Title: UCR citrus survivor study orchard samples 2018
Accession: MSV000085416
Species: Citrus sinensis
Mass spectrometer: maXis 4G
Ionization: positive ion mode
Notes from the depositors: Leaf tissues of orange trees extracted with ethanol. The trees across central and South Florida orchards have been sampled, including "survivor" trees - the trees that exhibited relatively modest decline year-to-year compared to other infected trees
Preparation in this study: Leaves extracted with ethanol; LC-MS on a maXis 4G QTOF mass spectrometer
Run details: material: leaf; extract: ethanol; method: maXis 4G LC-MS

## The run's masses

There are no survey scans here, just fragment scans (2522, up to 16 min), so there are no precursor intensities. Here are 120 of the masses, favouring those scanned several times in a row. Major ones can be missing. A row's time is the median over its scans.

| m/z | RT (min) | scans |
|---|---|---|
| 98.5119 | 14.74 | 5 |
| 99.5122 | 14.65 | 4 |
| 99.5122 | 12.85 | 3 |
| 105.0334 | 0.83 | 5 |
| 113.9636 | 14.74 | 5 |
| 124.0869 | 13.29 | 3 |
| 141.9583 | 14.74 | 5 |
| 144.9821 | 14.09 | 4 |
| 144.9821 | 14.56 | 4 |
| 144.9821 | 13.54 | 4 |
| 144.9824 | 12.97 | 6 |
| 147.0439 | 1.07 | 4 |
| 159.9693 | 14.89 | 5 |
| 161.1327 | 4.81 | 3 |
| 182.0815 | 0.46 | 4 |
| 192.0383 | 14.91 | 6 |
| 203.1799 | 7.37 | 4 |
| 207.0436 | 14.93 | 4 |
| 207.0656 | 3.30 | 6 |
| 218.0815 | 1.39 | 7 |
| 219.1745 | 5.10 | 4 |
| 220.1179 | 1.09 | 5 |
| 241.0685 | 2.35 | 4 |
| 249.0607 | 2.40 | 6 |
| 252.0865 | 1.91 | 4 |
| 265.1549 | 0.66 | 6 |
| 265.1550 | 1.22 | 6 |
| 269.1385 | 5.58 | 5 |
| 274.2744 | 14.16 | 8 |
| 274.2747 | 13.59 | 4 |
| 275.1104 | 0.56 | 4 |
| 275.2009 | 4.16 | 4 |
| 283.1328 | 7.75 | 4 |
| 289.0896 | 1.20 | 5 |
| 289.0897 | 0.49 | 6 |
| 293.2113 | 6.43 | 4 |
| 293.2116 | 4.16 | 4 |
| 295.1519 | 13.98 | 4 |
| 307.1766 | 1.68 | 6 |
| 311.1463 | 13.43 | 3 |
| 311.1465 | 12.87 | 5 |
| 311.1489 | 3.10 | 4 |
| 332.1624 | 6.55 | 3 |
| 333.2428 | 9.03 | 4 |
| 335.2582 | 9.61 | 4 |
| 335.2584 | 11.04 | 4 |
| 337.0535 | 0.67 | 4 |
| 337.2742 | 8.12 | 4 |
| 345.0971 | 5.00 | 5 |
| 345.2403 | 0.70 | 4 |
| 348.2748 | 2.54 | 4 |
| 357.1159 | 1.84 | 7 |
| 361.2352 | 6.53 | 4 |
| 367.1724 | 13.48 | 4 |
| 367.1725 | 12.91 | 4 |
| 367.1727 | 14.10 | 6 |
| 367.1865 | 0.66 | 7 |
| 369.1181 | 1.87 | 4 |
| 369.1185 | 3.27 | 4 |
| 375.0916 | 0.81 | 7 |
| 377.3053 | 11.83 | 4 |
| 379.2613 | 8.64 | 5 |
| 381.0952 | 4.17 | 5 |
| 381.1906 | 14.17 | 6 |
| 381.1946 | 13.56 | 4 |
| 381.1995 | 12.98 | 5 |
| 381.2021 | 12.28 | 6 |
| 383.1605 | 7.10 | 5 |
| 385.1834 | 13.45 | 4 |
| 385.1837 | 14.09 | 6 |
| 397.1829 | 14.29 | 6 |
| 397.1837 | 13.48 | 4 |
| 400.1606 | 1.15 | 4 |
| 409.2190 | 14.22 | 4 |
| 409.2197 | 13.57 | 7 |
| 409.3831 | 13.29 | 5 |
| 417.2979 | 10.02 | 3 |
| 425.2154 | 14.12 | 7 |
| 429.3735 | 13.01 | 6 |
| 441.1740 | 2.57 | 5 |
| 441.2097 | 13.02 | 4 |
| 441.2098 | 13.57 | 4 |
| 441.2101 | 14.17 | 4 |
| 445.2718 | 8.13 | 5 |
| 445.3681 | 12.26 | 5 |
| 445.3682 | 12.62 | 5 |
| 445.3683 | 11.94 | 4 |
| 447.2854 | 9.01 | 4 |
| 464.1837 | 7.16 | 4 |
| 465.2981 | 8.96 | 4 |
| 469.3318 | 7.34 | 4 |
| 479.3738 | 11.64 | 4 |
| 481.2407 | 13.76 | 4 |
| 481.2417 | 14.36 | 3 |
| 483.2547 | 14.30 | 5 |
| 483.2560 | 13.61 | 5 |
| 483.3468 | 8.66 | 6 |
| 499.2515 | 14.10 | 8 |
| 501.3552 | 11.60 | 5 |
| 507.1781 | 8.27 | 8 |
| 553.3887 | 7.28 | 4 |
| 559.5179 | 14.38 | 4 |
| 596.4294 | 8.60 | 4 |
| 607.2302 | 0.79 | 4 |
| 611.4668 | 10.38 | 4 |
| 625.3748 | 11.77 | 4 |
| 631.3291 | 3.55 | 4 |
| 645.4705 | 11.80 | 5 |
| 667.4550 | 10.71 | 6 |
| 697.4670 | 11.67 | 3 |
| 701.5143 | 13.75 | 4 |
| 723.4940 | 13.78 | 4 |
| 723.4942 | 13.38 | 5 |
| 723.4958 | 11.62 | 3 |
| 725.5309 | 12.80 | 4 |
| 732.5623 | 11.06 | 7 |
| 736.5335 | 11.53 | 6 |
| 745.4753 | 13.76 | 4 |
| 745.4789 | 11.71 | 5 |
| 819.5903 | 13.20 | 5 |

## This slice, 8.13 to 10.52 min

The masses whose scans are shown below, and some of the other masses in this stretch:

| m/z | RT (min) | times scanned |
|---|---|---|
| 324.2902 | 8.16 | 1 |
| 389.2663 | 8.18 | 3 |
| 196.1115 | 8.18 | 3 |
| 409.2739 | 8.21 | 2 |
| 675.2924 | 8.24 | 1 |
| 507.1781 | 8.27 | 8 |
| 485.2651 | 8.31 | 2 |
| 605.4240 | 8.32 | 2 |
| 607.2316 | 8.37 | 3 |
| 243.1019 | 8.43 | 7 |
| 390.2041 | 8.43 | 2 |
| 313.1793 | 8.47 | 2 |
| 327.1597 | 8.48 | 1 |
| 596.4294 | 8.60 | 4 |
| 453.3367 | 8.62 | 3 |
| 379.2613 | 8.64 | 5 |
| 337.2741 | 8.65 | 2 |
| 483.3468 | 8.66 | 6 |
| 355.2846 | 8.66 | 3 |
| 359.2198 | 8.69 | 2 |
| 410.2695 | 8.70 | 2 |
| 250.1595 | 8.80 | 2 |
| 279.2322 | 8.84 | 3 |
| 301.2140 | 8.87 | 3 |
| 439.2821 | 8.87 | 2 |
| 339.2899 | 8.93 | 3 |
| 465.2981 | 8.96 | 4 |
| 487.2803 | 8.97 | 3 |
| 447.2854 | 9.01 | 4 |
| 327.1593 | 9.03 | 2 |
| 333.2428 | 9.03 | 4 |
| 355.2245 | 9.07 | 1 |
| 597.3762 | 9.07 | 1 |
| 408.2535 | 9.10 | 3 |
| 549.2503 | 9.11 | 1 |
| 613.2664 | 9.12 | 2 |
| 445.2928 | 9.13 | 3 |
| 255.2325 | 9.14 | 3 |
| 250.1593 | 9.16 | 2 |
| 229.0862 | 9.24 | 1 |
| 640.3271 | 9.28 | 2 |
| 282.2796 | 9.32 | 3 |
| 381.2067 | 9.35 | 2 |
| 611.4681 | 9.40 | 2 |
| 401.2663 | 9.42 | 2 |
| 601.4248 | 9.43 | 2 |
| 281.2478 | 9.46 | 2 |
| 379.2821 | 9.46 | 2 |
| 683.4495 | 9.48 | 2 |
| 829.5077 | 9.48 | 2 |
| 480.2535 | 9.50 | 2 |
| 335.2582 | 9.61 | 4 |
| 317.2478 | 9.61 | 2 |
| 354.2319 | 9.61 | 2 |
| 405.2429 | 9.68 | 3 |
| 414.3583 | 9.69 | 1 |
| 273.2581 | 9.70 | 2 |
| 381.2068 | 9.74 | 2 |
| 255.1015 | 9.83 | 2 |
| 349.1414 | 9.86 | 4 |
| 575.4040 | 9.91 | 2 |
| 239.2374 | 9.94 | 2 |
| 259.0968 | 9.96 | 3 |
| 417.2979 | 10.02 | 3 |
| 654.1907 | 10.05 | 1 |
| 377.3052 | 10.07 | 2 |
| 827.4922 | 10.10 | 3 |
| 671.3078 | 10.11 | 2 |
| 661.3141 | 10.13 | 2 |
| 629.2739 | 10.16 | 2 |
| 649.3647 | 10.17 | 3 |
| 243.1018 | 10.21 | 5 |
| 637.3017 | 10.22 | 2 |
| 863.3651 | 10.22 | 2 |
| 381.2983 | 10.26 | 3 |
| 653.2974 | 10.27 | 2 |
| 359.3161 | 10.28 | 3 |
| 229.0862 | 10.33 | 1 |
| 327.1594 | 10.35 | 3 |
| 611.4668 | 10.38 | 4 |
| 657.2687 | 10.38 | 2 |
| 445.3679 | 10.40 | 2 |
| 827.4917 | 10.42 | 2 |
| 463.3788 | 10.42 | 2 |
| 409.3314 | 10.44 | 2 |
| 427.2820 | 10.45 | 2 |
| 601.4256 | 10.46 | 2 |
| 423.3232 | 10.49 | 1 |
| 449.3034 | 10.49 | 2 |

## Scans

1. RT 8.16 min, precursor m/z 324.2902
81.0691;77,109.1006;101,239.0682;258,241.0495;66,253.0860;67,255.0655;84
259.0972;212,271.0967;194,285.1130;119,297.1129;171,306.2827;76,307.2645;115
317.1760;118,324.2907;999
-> Losses from the precursor: NH3 to 307.2645. Assigned ions: 307.2645 C20H35O2+, 109.1006 C8H13+, 81.0691 C6H9+. Ion formula C20H38NO2+; adduct and structure open.

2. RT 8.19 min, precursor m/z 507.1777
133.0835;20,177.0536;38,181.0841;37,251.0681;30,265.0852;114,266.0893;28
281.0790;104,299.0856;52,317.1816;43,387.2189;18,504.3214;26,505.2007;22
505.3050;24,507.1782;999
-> Best ion formula, uncertain: C30H28NaO6+. This scan alone may not settle the call.

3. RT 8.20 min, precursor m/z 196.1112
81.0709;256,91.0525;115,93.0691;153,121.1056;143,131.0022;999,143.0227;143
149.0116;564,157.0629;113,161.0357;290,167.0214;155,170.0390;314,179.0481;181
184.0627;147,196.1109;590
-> Not annotated.

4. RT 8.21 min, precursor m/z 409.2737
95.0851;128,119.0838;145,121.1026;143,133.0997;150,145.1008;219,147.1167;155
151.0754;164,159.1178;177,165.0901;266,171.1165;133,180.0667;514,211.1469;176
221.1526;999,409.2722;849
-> Best ion formula, uncertain: C27H37O3+. This scan alone may not settle the call.

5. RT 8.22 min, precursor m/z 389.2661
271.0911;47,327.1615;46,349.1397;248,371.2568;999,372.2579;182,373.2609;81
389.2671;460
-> Ion C22H38NaO4+, likely [M+Na]+ of C22H38O4; structure open.

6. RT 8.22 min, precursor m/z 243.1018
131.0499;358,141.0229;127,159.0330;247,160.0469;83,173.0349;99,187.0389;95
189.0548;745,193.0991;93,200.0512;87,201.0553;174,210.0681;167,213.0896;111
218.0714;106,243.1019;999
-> Assigned product ions: 201.0553 C12H9O3+, 189.0548 C11H9O3+, 187.0389 C11H7O3+, 131.0499 C9H7O+. Ion formula C15H15O3+; adduct and structure open. Class: Coumarins and derivatives.

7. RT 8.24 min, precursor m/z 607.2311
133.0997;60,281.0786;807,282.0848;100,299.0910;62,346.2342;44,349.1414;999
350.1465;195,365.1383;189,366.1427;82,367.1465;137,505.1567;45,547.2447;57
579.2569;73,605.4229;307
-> Peaks explained: 365.1383 C22H21O5+, 349.1414 C20H22NaO4+, 281.0786 C15H14NaO4+. Best ion formula, uncertain: C35H36NaO8+.

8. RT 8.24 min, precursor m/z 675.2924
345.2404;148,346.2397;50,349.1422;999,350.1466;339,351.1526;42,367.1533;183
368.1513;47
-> Fragment formulas: 367.1533 C22H23O5+, 345.2404 C20H34NaO3+. Best ion formula, uncertain: C40H44NaO8+.

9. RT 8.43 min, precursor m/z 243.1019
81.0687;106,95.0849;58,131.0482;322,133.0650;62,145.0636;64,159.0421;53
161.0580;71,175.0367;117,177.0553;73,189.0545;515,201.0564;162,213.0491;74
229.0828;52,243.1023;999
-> Ion formula C15H15O3+; adduct and structure open. Class: Coumarins and derivatives.

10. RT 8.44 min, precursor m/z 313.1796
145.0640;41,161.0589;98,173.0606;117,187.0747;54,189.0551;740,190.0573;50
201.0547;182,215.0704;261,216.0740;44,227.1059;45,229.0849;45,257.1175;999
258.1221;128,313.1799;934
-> Assigned product ions: 257.1175 C16H17O3+, 215.0704 C13H11O3+, 201.0547 C12H9O3+, 189.0551 C11H9O3+. Ion C20H25O3+, likely [M+H]+ of C20H24O3; structure open.

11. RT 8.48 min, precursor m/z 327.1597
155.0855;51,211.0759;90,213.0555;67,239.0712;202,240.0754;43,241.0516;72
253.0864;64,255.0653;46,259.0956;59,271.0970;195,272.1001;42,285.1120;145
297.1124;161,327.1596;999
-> Assigned product ions: 271.0970 C16H15O4+, 239.0712 C15H11O3+. Ion formula C20H23O4+; adduct and structure open.

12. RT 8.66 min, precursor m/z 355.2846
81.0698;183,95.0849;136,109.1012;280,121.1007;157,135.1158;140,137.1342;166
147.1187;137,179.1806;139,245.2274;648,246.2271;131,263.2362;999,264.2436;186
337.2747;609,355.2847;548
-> Peaks explained: 337.2747 C21H37O3+, 263.2362 C18H31O+, 245.2274 C18H29+. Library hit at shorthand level: MG 18:2 | C21H38O4 | [M+H]+. (monoacylglycerol)

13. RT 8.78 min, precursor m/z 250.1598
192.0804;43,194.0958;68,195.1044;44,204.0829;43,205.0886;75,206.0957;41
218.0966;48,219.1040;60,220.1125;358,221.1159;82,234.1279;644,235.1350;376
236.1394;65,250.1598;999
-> Assigned product ions: 234.1279 C17H16N+, 220.1125 C16H14N+. Ion C18H20N+, likely [M+H]+ of C18H19N; structure open.

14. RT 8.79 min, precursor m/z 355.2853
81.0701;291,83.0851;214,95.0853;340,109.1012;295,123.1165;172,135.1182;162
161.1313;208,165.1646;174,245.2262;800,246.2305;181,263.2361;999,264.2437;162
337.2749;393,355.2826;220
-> Assigned ions: 337.2749 C21H37O3+, 263.2361 C18H31O+, 245.2262 C18H29+. MG 18:2, C21H38O4, [M+H]+ (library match). (monoacylglycerol)

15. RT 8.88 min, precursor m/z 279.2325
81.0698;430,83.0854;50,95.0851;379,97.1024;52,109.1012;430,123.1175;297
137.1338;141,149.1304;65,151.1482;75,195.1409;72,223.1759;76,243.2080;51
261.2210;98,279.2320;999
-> Ion formula C18H31O2+; adduct and structure open. Class: Fatty Acyls.

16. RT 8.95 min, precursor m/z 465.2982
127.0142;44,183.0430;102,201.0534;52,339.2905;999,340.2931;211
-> Ion C23H46O7P+, likely [M+H]+ of C23H45O7P; structure open. Class: Glycerophospholipids.
Possible structures for C23H45O7P [M+H]+ (probability): CCCCCCCCC=CCCCCCCCC(=O)OCC(O)COP(=O)(O)OCC: 0.48 | CCCCCCCCC=CCCCCCCCC(=O)OCC(O)COP(=O)(OC)OC: 0.19 | other: 0.33

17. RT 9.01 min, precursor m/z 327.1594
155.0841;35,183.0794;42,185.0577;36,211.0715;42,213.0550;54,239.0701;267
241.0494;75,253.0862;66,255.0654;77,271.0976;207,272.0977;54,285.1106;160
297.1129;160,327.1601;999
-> Assigned ions: 297.1129 C18H17O4+, 271.0976 C16H15O4+, 239.0701 C15H11O3+. Ion C20H23O4+, likely [M+H]+ of C20H22O4; structure open.
Possible structures for C20H22O4 [M+H]+ (probability): Dentatin, C=CC(C)(C)c1c2c(c(OC)c3ccc(=O)oc13)C=CC(C)(C)O2: 0.29 | C=CC(C)(C)c1c(OC)c2c(c3ccc(=O)oc13)OC(C)(C)C=C2: 0.17 | other: 0.54

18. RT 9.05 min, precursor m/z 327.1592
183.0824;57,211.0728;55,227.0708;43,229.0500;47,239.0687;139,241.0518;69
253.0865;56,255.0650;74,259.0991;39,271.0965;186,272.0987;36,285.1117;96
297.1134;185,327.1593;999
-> Losses from the precursor: C3H6 to 285.1117, C4H8 to 271.0965. Ion formula C20H23O4+; adduct and structure open. This scan alone may not settle the call.

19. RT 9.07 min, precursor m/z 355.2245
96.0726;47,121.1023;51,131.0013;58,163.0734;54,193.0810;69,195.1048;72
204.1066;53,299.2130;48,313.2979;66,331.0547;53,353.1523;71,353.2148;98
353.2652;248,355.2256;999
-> Ion formula C21H32NaO3+; adduct and structure open. Another ion of the same compound would help confirm this.

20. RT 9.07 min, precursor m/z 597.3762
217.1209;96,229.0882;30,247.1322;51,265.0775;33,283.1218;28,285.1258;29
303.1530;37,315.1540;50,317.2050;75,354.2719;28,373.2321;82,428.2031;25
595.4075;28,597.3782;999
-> Best ion formula, uncertain: C34H54NaO7+. This scan alone may not settle the call.

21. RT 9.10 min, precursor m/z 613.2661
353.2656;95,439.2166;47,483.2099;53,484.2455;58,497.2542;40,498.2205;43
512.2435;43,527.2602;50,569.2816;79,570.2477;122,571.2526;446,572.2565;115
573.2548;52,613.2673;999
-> Fragment formulas: 512.2435 C32H34NO5+, 439.2166 C32H27N2+. Best ion formula, uncertain: C34H37N4O7+.

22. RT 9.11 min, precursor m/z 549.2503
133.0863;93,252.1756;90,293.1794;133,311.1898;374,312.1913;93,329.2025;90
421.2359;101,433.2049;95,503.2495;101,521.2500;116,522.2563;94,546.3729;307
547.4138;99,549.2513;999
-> Low-mass fragments fit 133.0863 C6H13O3+. Possible markers: 133.0863 (polyethylene glycol unit).

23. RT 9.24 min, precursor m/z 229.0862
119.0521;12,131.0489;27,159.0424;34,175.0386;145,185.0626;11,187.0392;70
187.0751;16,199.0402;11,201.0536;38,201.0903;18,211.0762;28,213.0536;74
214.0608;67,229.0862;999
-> Losses from the precursor: H2O to 211.0762, CO to 201.0903, C2H4 to 201.0536, C3H6 to 187.0392. Ion formula C14H13O3+; adduct and structure open. This scan alone may not settle the call.
Possible structures (probability): Marmesin, CC(C)(O)C1Cc2cc3ccc(=O)oc3cc2O1 as [M+H-H2O]+: 0.10 | angenomalin, C=C(C)C1Cc2c(ccc3ccc(=O)oc23)O1 as [M+H]+: 0.04 | CC1(C)Oc2ccc3ccc(=O)oc3c2CC1O as [M+H-H2O]+: 0.03 | other: 0.83

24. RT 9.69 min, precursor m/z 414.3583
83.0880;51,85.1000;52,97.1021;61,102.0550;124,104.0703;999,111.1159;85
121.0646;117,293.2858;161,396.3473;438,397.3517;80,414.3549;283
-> Losses from the precursor: H2O to 396.3473. Ion formula C24H48NO4+; adduct and structure open. This scan alone may not settle the call.

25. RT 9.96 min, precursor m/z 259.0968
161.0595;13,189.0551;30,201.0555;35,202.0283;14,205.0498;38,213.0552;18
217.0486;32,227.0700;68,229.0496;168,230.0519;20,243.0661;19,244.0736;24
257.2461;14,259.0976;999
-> Peaks explained: 243.0661 C14H11O4+, 229.0496 C13H9O4+, 227.0700 C14H11O3+, 205.0498 C11H9O4+, 201.0555 C12H9O3+, 189.0551 C11H9O3+. Ion C15H15O4+, likely [M+H]+ of C15H14O4; structure open. Class: Coumarins and derivatives.
Possible structures for C15H14O4 [M+H]+ (probability): Xanthoxyletin, COc1c2c(cc3oc(=O)ccc13)OC(C)(C)C=C2: 0.24 | 5-Methoxyseselin, COc1cc2c(c3oc(=O)ccc13)C=CC(C)(C)O2: 0.07 | other: 0.69

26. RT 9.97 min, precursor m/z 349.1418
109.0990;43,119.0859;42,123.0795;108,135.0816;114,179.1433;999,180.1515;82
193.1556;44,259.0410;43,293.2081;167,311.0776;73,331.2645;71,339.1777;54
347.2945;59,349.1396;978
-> Ion C20H22NaO4+, likely [M+Na]+ of C20H22O4; structure open. Another ion of the same compound would help confirm this.

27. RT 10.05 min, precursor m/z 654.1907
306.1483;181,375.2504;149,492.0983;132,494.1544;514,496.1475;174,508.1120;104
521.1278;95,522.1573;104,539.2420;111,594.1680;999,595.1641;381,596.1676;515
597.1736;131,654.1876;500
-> Losses from the precursor: C2H4O2 to 594.1680.

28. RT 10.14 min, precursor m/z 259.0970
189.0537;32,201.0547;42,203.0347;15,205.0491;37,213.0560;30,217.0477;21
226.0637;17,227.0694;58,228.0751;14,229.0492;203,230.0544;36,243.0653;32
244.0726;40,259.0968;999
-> Assigned ions: 229.0492 C13H9O4+, 227.0694 C14H11O3+, 201.0547 C12H9O3+. Ion C15H15O4+, likely [M+H]+ of C15H14O4; structure open. Class: Coumarins and derivatives.
Possible structures for C15H14O4 [M+H]+ (probability): Xanthoxyletin, COc1c2c(cc3oc(=O)ccc13)OC(C)(C)C=C2: 0.24 | 5-Methoxyseselin, COc1cc2c(c3oc(=O)ccc13)C=CC(C)(C)O2: 0.07 | other: 0.69

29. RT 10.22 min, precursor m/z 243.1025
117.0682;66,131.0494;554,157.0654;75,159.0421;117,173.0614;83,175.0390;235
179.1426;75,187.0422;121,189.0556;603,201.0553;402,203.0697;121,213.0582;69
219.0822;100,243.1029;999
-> Assigned product ions: 203.0697 C12H11O3+, 201.0553 C12H9O3+, 189.0556 C11H9O3+, 175.0390 C10H7O3+, 157.0654 C11H9O+, 131.0494 C9H7O+. Ion formula C15H15O3+; adduct and structure open. Class: Coumarins and derivatives.
Possible structures (probability): Auraptenol, C=C(C)C(O)Cc1c(OC)ccc2ccc(=O)oc12 as [M+H-H2O]+: 0.19 | Micromarin F, COc1ccc2ccc(=O)oc2c1CC=C(C)CO as [M+H-H2O]+: 0.10 | Meranzin, COc1ccc2ccc(=O)oc2c1CC(O)C(C)(C)O as [M+H-2H2O]+: 0.04 | other: 0.67

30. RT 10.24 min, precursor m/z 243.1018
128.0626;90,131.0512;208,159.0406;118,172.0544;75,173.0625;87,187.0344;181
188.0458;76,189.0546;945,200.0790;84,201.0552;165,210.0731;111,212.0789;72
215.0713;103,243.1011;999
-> Peaks explained: 215.0713 C13H11O3+, 201.0552 C12H9O3+, 189.0546 C11H9O3+. Ion formula C15H15O3+; adduct and structure open. Class: Coumarins and derivatives.
Possible structures (probability): Auraptenol, C=C(C)C(O)Cc1c(OC)ccc2ccc(=O)oc12 as [M+H-H2O]+: 0.14 | Micromarin F, COc1ccc2ccc(=O)oc2c1CC=C(C)CO as [M+H-H2O]+: 0.08 | Meranzin, COc1ccc2ccc(=O)oc2c1CC(O)C(C)(C)O as [M+H-2H2O]+: 0.04 | Isomeranzin, COc1ccc2ccc(=O)oc2c1CC(=O)C(C)C as [M+H-H2O]+: 0.04 | other: 0.70

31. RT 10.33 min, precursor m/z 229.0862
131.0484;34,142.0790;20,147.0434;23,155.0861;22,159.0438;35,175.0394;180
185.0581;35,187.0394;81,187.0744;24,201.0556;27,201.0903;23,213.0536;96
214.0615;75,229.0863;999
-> Fragments: 201.0556 C12H9O3+, 187.0744 C12H11O2+, 187.0394 C11H7O3+, 175.0394 C10H7O3+, 159.0438 C10H7O2+, 131.0484 C9H7O+. Ion C14H13O3+, likely [M+H]+ of C14H12O3; structure open.
Possible structures for C14H12O3 [M+H]+ (probability): Seselin, CC1(C)C=Cc2c(ccc3ccc(=O)oc23)O1: 0.19 | Xanthyletin, CC1(C)C=Cc2cc3ccc(=O)oc3cc2O1: 0.11 | other: 0.70

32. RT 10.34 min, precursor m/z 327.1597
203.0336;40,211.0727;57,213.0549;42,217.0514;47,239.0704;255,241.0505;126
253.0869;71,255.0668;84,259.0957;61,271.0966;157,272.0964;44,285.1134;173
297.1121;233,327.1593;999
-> Assigned ions: 297.1121 C18H17O4+, 285.1134 C17H17O4+, 239.0704 C15H11O3+. Ion C20H23O4+, likely [M+H]+ of C20H22O4; structure open.
Possible structures for C20H22O4 [M+H]+ (probability): Dentatin, C=CC(C)(C)c1c2c(c(OC)c3ccc(=O)oc13)C=CC(C)(C)O2: 0.29 | C=CC(C)(C)c1c(OC)c2c(c3ccc(=O)oc13)OC(C)(C)C=C2: 0.17 | other: 0.54

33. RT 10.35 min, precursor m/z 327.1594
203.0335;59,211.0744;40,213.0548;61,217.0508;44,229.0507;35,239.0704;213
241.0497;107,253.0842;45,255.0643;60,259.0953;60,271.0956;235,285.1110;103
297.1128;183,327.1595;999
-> Ion C20H23O4+, likely [M+H]+ of C20H22O4; structure open.
Possible structures for C20H22O4 [M+H]+ (probability): Dentatin, C=CC(C)(C)c1c2c(c(OC)c3ccc(=O)oc13)C=CC(C)(C)O2: 0.29 | C=CC(C)(C)c1c(OC)c2c(c3ccc(=O)oc13)OC(C)(C)C=C2: 0.17 | other: 0.54

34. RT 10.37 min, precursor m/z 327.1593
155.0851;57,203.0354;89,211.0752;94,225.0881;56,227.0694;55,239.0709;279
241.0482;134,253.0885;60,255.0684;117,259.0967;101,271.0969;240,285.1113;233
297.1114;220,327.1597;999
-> Peaks explained: 297.1114 C18H17O4+, 285.1113 C17H17O4+, 271.0969 C16H15O4+, 239.0709 C15H11O3+. Ion C20H23O4+, likely [M+H]+ of C20H22O4; structure open.
Possible structures for C20H22O4 [M+H]+ (probability): Dentatin, C=CC(C)(C)c1c2c(c(OC)c3ccc(=O)oc13)C=CC(C)(C)O2: 0.29 | C=CC(C)(C)c1c(OC)c2c(c3ccc(=O)oc13)OC(C)(C)C=C2: 0.17 | other: 0.54

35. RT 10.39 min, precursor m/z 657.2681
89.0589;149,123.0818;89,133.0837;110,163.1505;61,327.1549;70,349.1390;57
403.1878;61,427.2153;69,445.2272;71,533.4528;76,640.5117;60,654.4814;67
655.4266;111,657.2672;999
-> Ion C37H38N4NaO6+, likely [M+Na]+ of C37H38N4O6; structure open. Class: Tetrapyrroles and derivatives. Another ion of the same compound would help confirm this.

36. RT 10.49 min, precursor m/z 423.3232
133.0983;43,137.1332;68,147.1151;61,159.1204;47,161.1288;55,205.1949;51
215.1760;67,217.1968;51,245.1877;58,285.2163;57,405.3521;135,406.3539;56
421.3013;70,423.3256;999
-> Low-mass fragments fit 161.1288 C7H17N2O2+, 137.1332 C10H17+.

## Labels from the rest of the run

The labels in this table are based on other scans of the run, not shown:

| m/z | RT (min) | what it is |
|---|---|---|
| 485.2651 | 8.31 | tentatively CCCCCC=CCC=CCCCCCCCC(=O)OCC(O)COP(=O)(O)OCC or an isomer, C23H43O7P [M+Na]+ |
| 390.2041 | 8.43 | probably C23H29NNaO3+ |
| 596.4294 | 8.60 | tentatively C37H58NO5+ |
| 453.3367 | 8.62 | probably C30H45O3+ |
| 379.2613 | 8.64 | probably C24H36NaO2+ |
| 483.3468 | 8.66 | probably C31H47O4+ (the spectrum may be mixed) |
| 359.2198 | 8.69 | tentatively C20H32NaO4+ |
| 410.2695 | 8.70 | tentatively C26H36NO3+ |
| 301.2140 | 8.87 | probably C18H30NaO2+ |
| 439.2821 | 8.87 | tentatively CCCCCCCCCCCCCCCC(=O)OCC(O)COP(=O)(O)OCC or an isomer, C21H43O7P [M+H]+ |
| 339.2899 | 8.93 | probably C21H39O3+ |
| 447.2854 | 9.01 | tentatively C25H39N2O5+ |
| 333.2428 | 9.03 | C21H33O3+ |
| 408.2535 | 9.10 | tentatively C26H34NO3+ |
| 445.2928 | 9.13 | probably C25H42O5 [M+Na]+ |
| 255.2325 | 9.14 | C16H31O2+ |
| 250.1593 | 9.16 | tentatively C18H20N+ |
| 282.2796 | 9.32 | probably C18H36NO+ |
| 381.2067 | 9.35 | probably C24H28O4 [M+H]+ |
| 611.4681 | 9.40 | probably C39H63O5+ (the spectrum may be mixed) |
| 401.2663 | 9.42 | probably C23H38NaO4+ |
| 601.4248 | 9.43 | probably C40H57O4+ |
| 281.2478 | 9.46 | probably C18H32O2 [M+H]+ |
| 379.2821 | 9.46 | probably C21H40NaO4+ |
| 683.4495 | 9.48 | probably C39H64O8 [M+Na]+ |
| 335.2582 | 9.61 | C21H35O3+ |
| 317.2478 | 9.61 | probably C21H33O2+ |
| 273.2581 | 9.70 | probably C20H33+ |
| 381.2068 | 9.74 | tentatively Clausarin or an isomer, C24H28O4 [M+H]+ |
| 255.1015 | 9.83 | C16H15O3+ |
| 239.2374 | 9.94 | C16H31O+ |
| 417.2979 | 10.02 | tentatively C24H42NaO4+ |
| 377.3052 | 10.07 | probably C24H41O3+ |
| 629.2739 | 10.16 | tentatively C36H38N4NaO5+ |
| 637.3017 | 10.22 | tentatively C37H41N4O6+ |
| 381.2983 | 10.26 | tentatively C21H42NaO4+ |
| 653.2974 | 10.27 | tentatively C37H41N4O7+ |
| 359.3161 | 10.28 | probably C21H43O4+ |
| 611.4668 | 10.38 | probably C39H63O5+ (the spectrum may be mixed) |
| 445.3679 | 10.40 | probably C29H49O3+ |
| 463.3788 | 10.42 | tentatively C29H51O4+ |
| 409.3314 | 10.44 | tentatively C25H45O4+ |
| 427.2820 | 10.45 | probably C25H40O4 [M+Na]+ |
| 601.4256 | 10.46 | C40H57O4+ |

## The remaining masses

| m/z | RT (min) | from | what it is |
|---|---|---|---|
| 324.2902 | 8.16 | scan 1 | probably C20H38NO2+ |
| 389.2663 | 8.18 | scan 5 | probably C22H38O4 [M+Na]+ |
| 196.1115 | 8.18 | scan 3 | unassigned |
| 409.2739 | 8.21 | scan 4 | tentatively C27H37O3+ |
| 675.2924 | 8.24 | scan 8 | tentatively C40H44NaO8+ |
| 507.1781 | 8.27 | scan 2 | tentatively C30H28NaO6+ |
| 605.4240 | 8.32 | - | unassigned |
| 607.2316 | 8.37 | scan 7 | tentatively C35H36NaO8+ |
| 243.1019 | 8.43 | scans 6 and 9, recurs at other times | C15H15O3+ (perhaps background, or a peak's tail) |
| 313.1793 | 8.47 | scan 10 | probably C20H24O3 [M+H]+ |
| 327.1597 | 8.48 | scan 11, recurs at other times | C20H23O4+ (perhaps background, or a peak's tail) |
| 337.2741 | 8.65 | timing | probably [M+H-H2O]+ of the molecule that gives 355.2846 (putatively MG 18:2) |
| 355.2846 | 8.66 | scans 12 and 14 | putatively MG 18:2, C21H38O4 [M+H]+ |
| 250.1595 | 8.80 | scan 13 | probably C18H19N [M+H]+ |
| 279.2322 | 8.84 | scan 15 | C18H31O2+ |
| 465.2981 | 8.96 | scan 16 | probably C23H45O7P [M+H]+ |
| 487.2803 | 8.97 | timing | probably [M+Na]+ of the molecule that gives 465.2981 (C23H45O7P) |
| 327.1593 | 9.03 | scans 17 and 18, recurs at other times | probably C20H22O4 [M+H]+ (perhaps background, or a peak's tail) |
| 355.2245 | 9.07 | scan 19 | probably C21H32NaO3+ |
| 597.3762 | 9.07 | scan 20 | tentatively C34H54NaO7+ |
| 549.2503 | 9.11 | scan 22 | unassigned |
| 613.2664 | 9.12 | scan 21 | tentatively C34H37N4O7+ |
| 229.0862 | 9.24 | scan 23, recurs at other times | probably C14H13O3+ (perhaps background, or a peak's tail) |
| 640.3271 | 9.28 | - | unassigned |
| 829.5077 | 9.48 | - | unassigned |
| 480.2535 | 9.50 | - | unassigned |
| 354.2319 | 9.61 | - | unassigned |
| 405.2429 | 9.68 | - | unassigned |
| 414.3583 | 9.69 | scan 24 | probably C24H48NO4+ |
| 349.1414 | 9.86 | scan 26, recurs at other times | probably C20H22O4 [M+Na]+ (perhaps background, or a peak's tail) |
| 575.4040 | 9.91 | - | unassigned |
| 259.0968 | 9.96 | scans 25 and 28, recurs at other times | probably C15H14O4 [M+H]+ (perhaps background, or a peak's tail) |
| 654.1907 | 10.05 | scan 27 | unassigned |
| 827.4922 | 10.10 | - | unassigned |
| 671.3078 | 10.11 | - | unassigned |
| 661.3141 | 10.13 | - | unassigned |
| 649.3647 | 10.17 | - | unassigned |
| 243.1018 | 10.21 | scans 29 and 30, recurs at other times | C15H15O3+ (perhaps background, or a peak's tail) |
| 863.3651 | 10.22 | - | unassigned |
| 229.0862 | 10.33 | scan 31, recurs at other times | probably C14H12O3 [M+H]+ (perhaps background, or a peak's tail) |
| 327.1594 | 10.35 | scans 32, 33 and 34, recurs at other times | probably C20H22O4 [M+H]+ (perhaps background, or a peak's tail) |
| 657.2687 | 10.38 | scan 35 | probably C37H38N4O6 [M+Na]+ |
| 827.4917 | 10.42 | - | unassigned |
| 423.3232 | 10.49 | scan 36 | unassigned |
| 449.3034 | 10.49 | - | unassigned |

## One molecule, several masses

- At 8.66 min, 2 masses probably come from one molecule, putatively MG 18:2 (C21H38O4): 355.2846 [M+H]+ and 337.2741 [M+H-H2O]+.
- At 8.96 min, 2 masses probably come from one molecule, C23H45O7P: 465.2981 [M+H]+ and 487.2803 [M+Na]+.